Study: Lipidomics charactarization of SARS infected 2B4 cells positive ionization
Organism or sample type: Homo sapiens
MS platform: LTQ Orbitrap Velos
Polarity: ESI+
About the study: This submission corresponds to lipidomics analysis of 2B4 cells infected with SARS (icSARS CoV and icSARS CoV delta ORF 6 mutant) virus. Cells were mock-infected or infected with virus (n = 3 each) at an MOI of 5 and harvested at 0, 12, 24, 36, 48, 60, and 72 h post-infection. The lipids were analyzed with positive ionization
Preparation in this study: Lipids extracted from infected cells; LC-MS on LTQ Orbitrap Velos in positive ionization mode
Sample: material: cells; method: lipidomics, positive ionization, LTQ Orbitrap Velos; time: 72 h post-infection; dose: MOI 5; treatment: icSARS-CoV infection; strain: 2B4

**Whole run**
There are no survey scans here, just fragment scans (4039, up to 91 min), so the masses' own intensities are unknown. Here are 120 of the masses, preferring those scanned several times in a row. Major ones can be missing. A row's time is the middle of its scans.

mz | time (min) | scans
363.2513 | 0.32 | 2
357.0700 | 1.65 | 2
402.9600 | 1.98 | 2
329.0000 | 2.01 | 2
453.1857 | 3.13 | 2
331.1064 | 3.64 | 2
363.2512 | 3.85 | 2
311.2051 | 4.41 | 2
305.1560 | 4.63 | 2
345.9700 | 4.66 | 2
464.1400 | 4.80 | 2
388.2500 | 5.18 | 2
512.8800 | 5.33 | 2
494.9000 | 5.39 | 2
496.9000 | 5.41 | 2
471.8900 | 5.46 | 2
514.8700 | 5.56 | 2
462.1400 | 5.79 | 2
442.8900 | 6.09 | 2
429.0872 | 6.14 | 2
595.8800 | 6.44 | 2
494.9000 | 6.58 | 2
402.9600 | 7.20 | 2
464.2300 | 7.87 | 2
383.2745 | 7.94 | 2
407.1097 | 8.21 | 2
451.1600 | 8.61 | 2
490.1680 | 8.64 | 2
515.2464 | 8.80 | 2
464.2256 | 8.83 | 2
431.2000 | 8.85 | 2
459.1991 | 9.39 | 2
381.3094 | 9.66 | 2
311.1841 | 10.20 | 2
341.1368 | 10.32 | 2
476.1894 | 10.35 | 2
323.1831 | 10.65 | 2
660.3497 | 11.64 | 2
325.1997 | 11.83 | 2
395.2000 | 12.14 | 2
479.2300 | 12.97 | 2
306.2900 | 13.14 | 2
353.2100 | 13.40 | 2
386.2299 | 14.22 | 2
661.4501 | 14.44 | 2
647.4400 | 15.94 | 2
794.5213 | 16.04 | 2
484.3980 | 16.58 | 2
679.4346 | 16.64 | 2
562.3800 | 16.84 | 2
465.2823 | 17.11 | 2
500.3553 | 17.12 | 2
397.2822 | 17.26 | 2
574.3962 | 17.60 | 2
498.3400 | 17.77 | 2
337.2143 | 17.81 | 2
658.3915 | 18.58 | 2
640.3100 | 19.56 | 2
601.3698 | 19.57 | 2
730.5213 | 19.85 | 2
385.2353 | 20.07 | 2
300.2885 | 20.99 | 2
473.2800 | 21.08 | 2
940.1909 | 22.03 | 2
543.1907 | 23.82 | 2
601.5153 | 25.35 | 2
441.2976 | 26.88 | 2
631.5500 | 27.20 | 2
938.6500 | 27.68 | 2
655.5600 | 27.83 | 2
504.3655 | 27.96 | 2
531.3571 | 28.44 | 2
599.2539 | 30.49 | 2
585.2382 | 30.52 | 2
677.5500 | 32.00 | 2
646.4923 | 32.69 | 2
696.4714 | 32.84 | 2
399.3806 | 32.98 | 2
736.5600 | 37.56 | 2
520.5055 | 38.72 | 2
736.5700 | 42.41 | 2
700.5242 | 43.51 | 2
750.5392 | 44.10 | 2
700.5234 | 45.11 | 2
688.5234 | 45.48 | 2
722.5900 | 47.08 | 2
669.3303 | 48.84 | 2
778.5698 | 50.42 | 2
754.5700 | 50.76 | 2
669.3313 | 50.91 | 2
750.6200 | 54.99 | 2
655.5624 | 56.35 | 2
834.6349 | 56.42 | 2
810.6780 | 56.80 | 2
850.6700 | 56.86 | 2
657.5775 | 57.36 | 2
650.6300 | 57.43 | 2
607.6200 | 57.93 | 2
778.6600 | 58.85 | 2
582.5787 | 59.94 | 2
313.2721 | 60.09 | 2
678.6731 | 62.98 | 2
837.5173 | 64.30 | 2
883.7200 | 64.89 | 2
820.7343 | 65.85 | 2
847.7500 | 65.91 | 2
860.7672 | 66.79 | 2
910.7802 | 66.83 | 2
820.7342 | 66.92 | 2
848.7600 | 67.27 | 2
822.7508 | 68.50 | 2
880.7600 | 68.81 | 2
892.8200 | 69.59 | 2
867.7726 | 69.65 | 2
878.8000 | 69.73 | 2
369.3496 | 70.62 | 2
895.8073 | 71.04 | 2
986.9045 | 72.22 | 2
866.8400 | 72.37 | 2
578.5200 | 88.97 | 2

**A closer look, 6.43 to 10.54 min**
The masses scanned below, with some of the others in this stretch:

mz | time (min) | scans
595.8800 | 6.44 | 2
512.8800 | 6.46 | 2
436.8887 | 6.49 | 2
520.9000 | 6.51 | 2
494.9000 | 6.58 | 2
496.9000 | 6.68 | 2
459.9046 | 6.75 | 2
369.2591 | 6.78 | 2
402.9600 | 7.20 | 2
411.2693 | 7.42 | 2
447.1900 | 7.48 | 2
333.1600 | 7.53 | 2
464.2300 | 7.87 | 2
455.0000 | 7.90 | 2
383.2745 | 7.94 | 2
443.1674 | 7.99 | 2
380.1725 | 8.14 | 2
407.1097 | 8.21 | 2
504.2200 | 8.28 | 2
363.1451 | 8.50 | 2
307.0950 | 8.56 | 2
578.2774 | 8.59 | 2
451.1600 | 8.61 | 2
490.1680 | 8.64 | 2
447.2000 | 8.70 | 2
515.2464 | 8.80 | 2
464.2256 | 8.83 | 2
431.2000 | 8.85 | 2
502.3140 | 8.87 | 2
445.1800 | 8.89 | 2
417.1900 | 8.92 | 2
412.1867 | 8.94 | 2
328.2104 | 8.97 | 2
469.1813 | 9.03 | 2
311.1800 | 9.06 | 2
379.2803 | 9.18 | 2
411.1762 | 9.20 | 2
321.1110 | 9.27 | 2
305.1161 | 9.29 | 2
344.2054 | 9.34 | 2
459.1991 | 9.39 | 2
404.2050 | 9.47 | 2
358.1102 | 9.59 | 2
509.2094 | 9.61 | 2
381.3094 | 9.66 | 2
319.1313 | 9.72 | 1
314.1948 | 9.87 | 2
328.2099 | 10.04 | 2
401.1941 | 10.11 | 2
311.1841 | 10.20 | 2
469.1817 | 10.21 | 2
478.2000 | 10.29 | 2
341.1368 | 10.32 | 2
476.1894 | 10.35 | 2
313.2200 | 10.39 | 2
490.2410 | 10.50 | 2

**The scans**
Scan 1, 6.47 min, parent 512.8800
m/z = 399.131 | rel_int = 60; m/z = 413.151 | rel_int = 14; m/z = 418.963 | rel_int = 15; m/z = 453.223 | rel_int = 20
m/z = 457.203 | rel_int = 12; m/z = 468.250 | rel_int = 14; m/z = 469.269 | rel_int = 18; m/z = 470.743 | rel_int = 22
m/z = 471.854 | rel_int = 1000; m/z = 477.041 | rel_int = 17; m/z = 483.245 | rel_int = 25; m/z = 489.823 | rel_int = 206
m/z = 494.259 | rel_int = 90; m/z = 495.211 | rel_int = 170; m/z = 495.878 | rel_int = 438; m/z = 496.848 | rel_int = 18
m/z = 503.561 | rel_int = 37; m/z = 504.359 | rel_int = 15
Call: Likely inorganic or metal-containing ion. (p = 0.80)

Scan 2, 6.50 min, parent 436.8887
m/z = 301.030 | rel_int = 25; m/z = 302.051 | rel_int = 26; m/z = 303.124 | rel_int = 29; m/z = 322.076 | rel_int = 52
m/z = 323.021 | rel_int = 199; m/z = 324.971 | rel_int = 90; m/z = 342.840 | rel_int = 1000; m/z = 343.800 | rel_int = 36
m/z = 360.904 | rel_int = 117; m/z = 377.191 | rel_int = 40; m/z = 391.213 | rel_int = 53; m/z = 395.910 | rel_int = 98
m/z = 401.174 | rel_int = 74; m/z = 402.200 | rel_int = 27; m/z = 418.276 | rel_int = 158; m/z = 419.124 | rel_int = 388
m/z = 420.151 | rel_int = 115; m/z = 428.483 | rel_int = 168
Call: Likely inorganic or metal-containing ion. This scan alone may not settle the call. (p = 0.78)

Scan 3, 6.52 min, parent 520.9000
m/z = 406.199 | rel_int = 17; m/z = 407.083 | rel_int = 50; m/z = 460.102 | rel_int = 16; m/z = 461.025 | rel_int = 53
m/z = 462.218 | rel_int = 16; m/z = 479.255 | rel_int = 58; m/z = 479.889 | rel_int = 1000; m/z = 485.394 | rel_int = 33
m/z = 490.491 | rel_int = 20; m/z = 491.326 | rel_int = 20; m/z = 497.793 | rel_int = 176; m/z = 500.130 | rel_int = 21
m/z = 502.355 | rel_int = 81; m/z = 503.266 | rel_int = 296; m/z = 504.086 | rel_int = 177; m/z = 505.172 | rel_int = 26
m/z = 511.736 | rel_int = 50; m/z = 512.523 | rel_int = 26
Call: Likely inorganic or metal-containing ion. This scan alone may not settle the call. (p = 0.78)

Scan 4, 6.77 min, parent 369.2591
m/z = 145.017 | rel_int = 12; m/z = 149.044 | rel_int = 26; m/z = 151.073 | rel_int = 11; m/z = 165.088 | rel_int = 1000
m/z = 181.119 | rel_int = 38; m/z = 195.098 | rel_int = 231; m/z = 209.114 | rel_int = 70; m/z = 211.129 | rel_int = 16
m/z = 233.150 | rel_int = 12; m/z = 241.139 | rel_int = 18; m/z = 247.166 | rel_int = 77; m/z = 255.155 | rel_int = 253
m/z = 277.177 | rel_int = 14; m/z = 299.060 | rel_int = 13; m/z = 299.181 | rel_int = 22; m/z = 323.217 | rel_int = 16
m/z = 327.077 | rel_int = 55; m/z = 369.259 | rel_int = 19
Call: Candidate ion formulas, none certain: C19H38NaO5+, score 0.23.

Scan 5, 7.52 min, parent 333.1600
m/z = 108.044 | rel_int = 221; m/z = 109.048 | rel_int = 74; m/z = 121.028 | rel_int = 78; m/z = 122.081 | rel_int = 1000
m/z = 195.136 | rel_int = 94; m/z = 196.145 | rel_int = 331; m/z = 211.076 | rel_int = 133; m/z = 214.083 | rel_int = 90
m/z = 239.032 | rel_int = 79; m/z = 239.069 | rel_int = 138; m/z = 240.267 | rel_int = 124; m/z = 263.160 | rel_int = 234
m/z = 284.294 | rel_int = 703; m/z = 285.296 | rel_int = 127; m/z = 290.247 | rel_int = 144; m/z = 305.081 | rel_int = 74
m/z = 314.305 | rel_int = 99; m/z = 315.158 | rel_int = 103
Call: By mass alone: 122.081 C4H12NO3+, 108.044 C6H6NO+.

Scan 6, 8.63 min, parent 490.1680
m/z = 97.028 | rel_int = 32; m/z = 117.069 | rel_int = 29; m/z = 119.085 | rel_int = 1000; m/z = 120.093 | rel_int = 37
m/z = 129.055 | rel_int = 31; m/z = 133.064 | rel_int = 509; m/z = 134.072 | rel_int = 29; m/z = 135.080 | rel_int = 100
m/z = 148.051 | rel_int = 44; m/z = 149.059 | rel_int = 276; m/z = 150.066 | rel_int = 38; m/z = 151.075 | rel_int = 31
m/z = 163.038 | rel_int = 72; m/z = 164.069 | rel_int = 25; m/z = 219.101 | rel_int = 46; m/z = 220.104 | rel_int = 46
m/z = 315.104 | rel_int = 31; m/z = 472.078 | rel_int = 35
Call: By mass alone: 135.080 C9H11O+, 119.085 C9H11+.

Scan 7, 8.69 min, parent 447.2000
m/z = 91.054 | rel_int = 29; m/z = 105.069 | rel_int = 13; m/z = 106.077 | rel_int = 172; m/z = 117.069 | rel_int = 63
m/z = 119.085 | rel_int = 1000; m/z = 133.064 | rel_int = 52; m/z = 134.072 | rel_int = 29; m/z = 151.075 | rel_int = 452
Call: Ion C24H31O8+, likely [M+H]+ of C24H30O8; structure open. (p = 0.72).
Chance of each structure for C24H30O8 [M+H]+: COc1ccc(C2OC3COC(c4ccc(C)c(C)c4)OC3C(C(O)CO)O2)cc1OC: 0.13 | COc1ccc(C2OCC3OC(c4ccc(C)c(C)c4)OC(C(O)CO)C3O2)cc1OC: 0.09 | other: 0.78
Peak assignments: m/z 151.075 C9H11O2+ | m/z 133.064 C9H9O+ | m/z 119.085 C9H11+ | m/z 117.069 C9H9+ | m/z 106.077 C8H10+•

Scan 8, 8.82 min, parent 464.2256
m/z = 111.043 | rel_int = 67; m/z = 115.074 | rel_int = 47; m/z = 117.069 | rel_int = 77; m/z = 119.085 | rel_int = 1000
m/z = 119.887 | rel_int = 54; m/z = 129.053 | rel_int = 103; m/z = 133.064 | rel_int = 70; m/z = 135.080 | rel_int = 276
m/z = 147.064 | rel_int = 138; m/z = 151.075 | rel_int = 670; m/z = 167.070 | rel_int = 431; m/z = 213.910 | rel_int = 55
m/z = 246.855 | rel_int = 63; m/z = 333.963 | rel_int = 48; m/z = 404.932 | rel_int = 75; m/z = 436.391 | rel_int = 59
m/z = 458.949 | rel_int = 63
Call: Best ion formula, uncertain: C24H34NO8+. (p = 0.86).
Peak assignments: m/z 167.070 C9H11O3+ | m/z 151.075 C9H11O2+ | m/z 147.064 C6H11O4+ | m/z 135.080 C9H11O+ | m/z 133.064 C9H9O+ | m/z 129.053 C6H9O3+ | m/z 119.085 C9H11+ | m/z 117.069 C9H9+ | m/z 115.074 C6H11O2+ | m/z 111.043 C6H7O2+

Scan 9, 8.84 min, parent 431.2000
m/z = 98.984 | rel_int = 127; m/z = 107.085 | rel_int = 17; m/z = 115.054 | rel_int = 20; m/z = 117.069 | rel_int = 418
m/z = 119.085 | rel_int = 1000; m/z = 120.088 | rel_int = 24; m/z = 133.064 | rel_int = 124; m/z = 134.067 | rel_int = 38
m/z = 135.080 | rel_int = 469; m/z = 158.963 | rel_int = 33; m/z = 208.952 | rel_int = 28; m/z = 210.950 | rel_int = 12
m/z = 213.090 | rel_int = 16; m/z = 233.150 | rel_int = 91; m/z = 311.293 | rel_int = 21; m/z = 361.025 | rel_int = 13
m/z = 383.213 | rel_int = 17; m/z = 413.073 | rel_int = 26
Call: By mass alone: 135.080 C9H11O+, 119.085 C9H11+, 117.069 C9H9+.

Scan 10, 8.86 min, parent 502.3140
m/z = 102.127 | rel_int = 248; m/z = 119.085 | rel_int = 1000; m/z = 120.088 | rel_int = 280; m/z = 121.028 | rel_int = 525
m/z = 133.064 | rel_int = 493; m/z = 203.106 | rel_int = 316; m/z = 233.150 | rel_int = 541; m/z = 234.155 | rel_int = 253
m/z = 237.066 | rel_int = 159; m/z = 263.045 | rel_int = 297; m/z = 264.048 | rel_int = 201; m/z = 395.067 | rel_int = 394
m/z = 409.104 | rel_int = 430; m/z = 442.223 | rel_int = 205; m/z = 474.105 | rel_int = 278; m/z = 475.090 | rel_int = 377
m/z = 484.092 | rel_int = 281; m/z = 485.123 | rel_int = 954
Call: By mass alone: 119.085 C9H11+, 102.127 C6H16N+.

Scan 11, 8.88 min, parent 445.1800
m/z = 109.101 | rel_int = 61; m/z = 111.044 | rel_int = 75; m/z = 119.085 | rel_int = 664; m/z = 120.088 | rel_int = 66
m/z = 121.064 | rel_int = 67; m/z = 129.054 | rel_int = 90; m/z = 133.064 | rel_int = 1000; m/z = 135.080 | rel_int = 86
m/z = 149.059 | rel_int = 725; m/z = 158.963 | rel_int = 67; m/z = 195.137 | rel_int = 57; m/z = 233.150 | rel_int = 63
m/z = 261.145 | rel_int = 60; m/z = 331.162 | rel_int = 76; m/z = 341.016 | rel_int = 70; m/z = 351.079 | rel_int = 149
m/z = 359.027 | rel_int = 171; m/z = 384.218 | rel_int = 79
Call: By mass alone: 135.080 C9H11O+, 129.054 C6H9O3+, 121.064 C8H9O+, 119.085 C9H11+, 111.044 C6H7O2+, 109.101 C8H13+.

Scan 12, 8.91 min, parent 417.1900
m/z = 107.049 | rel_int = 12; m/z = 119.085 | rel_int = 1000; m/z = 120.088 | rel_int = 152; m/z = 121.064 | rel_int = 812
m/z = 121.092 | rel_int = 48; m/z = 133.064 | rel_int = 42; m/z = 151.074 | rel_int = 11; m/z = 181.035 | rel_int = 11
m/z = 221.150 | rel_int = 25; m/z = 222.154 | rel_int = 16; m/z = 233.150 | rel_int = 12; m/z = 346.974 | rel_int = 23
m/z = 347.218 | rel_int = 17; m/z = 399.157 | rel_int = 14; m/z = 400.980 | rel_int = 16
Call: Candidate ion formulas, none certain: C24H25N4O3+, score 0.70. If right, neutral C24H24N4O3, [M+H]+. If C24H25N4O3+: fragment formulas: 133.064 C9H9O+, 121.064 C8H9O+, 119.085 C9H11+.

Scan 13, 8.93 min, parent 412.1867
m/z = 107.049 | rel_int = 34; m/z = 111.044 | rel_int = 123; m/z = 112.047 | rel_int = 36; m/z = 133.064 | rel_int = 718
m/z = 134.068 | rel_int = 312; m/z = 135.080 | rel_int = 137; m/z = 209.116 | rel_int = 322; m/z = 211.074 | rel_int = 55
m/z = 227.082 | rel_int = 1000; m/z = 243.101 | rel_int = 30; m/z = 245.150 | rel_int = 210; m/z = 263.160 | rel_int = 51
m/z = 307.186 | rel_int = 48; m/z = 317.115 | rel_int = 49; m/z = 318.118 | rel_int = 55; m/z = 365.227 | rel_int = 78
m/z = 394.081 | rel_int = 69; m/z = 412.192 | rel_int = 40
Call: Likely CC(C)(c1ccc(OCC(O)CO)cc1)c1ccc(OCC(O)CCl)cc1 (C21H27ClO5, [M+NH4]+). (p = 0.84).
Chance of each structure for C21H27ClO5 [M+NH4]+: CC(C)(c1ccc(OCC(O)CO)cc1)c1ccc(OCC(O)CCl)cc1: 0.84 | other: 0.16
Peak assignments: m/z 227.082 C12H16ClO2+ (piece *C(C)(C)c1ccc(OCC(O)CCl)cc1) | m/z 211.074 C14H11O2+ | m/z 209.116 C12H17O3+ (piece *C(C)(C)c1ccc(OCC(O)CO)cc1) | m/z 135.080 C9H11O+ | m/z 133.064 C9H9O+ | m/z 111.044 C6H7O2+

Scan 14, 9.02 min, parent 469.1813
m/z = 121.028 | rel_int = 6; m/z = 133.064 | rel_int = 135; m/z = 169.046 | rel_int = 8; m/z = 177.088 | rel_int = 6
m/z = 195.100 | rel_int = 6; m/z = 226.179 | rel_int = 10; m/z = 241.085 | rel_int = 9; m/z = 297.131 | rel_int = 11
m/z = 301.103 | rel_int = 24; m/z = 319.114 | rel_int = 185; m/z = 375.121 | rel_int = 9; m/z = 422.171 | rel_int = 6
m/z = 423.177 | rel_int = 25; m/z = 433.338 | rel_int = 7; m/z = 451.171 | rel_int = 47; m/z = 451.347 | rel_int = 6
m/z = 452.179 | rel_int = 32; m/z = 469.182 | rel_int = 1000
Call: Best ion formula, uncertain: C24H30NaO8+. This scan alone may not settle the call. (p = 0.77).
Peak assignments: m/z 469.182 C24H30NaO8+ (precursor) | m/z 452.179 C24H29NaO7+• | m/z 451.171 C24H28NaO7+ (H2O lost) | m/z 423.177 C23H28NaO6+ (CH2O2 lost) | m/z 319.114 C15H20NaO6+ | m/z 301.103 C15H18NaO5+ | m/z 297.131 C15H21O6+ | m/z 241.085 C15H13O3+ | m/z 169.046 C6H10NaO4+ | m/z 133.064 C9H9O+

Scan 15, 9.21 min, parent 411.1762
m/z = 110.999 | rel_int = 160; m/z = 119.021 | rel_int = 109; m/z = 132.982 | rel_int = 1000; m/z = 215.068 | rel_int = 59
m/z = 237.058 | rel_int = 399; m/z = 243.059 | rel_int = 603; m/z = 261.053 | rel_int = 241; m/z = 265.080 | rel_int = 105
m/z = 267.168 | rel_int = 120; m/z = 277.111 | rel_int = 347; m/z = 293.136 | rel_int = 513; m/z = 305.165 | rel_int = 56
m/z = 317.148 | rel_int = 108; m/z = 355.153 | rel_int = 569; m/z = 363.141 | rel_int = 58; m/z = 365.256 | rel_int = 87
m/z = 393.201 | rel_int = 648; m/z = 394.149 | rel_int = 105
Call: Best ion formula, uncertain: C22H28NaO6+. Another ion of the same compound would help confirm this. Much of the strong signal is not assigned to this ion.

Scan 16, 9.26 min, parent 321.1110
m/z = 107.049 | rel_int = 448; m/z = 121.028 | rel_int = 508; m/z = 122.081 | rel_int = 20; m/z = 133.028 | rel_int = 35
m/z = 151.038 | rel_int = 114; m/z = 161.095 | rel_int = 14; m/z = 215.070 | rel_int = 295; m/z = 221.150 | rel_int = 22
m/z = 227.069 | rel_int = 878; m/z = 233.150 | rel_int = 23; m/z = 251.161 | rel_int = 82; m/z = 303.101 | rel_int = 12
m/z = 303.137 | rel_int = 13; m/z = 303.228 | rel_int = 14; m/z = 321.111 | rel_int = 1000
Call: Ion C20H17O4+, likely [M+H]+ of C20H16O4; structure open. (p = 0.89).
Peak assignments: m/z 321.111 C20H17O4+ (precursor) | m/z 227.069 C14H11O3+ (C6H6O lost) | m/z 215.070 C13H11O3+ | m/z 151.038 C8H7O3+ | m/z 133.028 C8H5O2+ | m/z 121.028 C7H5O2+ | m/z 107.049 C7H7O+

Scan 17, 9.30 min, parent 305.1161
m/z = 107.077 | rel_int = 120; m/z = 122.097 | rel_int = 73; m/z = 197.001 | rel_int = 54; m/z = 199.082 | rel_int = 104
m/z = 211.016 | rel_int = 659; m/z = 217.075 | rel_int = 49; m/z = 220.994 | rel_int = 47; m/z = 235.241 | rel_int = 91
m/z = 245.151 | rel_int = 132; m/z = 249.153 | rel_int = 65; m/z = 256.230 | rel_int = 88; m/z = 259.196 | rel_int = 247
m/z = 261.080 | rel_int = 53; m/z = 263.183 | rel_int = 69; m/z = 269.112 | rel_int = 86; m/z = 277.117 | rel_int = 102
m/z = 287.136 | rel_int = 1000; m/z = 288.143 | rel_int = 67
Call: The ion is C20H17O3+. This scan alone may not settle the call. Much of the strong signal is not assigned to this ion.

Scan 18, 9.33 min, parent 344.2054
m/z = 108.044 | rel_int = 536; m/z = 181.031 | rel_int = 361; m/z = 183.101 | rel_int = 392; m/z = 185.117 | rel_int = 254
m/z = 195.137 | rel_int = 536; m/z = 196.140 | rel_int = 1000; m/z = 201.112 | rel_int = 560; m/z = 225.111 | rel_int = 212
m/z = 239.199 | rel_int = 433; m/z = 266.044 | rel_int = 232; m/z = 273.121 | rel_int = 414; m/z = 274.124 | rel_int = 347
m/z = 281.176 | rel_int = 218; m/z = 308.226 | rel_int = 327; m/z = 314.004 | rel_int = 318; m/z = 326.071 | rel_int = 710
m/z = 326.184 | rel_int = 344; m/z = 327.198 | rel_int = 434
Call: Best ion formula, uncertain: C17H30NO6+. This scan alone may not settle the call.

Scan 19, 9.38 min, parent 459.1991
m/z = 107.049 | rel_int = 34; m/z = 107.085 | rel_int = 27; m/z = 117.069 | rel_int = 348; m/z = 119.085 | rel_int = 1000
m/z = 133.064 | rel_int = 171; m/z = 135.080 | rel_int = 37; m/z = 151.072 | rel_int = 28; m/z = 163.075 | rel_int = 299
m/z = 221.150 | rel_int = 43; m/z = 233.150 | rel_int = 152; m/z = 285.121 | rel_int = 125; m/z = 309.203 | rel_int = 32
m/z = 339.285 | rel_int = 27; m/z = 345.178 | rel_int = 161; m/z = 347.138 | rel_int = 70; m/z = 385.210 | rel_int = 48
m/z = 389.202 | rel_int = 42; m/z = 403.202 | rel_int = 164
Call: Best ion formula, uncertain: C25H31O8+. (p = 0.57).
Peak assignments: m/z 163.075 C10H11O2+ | m/z 133.064 C9H9O+ | m/z 119.085 C9H11+ | m/z 117.069 C9H9+

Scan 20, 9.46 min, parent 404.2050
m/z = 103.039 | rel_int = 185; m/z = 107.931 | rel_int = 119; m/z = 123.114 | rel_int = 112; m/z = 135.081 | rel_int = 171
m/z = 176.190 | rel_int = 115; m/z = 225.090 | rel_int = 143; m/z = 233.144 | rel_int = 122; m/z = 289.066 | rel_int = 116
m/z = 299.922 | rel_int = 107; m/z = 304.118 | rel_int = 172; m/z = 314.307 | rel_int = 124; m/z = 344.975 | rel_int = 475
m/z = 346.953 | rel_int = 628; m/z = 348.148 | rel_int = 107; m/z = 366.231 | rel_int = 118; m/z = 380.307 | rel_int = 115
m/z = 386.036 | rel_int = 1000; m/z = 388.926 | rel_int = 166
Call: Best ion formula, uncertain: C22H30NO6+. This scan alone may not settle the call.

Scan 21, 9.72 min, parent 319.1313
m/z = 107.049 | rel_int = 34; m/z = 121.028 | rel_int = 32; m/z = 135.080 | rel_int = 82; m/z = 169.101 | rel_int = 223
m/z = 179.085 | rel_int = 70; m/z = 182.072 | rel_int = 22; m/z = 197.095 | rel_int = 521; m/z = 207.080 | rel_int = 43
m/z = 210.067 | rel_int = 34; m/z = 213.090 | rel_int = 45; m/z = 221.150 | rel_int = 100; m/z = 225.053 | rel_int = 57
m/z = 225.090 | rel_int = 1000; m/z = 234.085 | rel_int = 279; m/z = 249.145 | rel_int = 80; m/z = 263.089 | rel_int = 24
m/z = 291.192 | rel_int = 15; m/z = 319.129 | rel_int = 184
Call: Best ion formula, uncertain: C21H19O3+. (p = 0.77).
Peak assignments: m/z 319.129 C21H19O3+ (precursor) | m/z 225.090 C15H13O2+ (C6H6O lost) | m/z 225.053 C14H9O3+ (C7H10 lost) | m/z 213.090 C14H13O2+ | m/z 207.080 C15H11O+ | m/z 197.095 C14H13O+ | m/z 179.085 C14H11+ | m/z 169.101 C13H13+ | m/z 135.080 C9H11O+

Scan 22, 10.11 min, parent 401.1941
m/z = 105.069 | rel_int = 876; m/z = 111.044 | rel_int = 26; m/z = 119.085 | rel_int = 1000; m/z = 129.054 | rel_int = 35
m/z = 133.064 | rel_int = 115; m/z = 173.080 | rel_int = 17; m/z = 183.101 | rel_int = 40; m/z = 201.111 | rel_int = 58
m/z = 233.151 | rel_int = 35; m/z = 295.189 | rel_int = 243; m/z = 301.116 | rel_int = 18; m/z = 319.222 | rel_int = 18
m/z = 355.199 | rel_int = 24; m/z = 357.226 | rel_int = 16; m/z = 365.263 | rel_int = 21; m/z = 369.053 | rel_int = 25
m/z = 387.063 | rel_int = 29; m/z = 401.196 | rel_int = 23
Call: Tentatively CCc1ccc(C2OC3COC(c4ccc(C)cc4)OC3C(C(O)CO)O2)cc1 or a related isomer (C23H28O6, [M+H]+). (p = 0.50).
Chance of each structure for C23H28O6 [M+H]+: CCc1ccc(C2OC3COC(c4ccc(C)cc4)OC3C(C(O)CO)O2)cc1: 0.18 | CCc1ccc(C2OCC3OC(c4ccc(C)cc4)OC(C(O)CO)C3O2)cc1: 0.13 | Cc1ccc(C2OCC3OC(c4ccc(C)c(C)c4)OC(C(O)CO)C3O2)cc1: 0.10 | Cc1ccc(C2OC3COC(c4ccc(C)c(C)c4)OC3C(C(O)CO)O2)cc1: 0.06 | other: 0.53
Peak assignments: m/z 401.196 C23H29O6+ (precursor) | m/z 201.111 C10H17O4+ | m/z 183.101 C10H15O3+ | m/z 133.064 C9H9O+ | m/z 119.085 C9H11+ | m/z 105.069 C8H9+

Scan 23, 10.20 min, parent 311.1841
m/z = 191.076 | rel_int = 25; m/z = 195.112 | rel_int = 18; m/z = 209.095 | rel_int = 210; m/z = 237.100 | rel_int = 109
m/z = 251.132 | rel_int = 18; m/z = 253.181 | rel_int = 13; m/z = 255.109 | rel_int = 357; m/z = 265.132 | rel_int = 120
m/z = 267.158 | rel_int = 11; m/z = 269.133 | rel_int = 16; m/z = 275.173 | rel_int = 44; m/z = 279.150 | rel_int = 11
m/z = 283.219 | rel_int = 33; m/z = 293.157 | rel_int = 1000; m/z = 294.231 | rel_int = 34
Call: Best ion formula, uncertain: C17H27O5+. This scan alone may not settle the call. Much of the strong signal is not assigned to this ion.

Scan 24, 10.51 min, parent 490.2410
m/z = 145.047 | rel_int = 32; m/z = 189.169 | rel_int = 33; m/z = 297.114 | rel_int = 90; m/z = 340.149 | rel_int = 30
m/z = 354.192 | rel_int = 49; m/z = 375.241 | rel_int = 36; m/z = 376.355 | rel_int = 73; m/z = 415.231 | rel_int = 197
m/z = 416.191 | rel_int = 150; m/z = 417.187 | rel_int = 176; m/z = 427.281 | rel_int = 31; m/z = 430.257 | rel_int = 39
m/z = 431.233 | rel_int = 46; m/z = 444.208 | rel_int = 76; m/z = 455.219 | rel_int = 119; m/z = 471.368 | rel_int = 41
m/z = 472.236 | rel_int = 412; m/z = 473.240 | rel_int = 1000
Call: Best ion formula, uncertain: C26H36NO8+. (p = 0.55).
Peak assignments: m/z 473.240 C26H35NO7+• | m/z 417.187 C23H29O7+ (C3H7NO lost)

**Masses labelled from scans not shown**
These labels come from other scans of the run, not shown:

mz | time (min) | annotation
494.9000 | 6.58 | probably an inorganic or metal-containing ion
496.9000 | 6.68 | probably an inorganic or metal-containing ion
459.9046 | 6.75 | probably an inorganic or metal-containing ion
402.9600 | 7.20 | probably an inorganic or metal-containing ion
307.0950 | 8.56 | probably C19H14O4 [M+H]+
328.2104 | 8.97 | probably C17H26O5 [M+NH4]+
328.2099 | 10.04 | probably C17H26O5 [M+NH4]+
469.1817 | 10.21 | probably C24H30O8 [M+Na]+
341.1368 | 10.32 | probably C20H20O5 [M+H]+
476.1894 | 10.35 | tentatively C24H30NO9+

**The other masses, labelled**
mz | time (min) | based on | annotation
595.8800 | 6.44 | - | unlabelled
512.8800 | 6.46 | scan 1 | probably an inorganic or metal-containing ion
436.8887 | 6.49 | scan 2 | probably an inorganic or metal-containing ion
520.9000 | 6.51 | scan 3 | probably an inorganic or metal-containing ion
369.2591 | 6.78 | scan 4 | unlabelled
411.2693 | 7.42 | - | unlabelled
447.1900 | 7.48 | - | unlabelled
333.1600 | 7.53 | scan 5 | unlabelled
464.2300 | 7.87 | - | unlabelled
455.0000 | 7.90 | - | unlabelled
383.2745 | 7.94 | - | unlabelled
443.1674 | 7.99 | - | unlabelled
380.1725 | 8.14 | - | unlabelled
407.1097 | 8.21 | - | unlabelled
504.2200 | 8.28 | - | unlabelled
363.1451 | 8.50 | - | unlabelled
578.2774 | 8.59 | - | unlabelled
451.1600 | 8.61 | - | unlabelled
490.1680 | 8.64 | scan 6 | unlabelled
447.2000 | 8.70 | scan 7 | probably C24H30O8 [M+H]+
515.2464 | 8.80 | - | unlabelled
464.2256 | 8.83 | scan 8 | tentatively C24H34NO8+
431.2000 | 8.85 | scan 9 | unlabelled
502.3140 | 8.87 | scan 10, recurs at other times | unlabelled (perhaps background, or a peak's tail)
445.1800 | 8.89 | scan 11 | unlabelled
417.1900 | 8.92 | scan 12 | unlabelled
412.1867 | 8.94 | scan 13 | likely CC(C)(c1ccc(OCC(O)CO)cc1)c1ccc(OCC(O)CCl)cc1, C21H27ClO5 [M+NH4]+
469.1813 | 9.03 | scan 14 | tentatively C24H30NaO8+
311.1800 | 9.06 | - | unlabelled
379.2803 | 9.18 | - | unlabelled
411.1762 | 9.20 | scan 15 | tentatively C22H28NaO6+ (the spectrum may be mixed)
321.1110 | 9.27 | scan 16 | probably C20H16O4 [M+H]+
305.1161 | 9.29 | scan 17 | probably C20H17O3+ (the spectrum may be mixed)
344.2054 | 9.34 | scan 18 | tentatively C17H30NO6+
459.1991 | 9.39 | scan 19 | tentatively C25H31O8+
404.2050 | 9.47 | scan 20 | tentatively C22H30NO6+
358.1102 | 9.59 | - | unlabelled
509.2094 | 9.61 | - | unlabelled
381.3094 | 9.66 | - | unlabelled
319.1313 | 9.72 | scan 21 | tentatively C21H19O3+
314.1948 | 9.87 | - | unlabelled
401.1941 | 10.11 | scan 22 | tentatively CCc1ccc(C2OC3COC(c4ccc(C)cc4)OC3C(C(O)CO)O2)cc1 or an isomer, C23H28O6 [M+H]+
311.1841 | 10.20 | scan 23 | tentatively C17H27O5+ (the spectrum may be mixed)
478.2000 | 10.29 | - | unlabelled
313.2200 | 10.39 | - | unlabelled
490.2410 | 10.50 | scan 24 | tentatively C26H36NO8+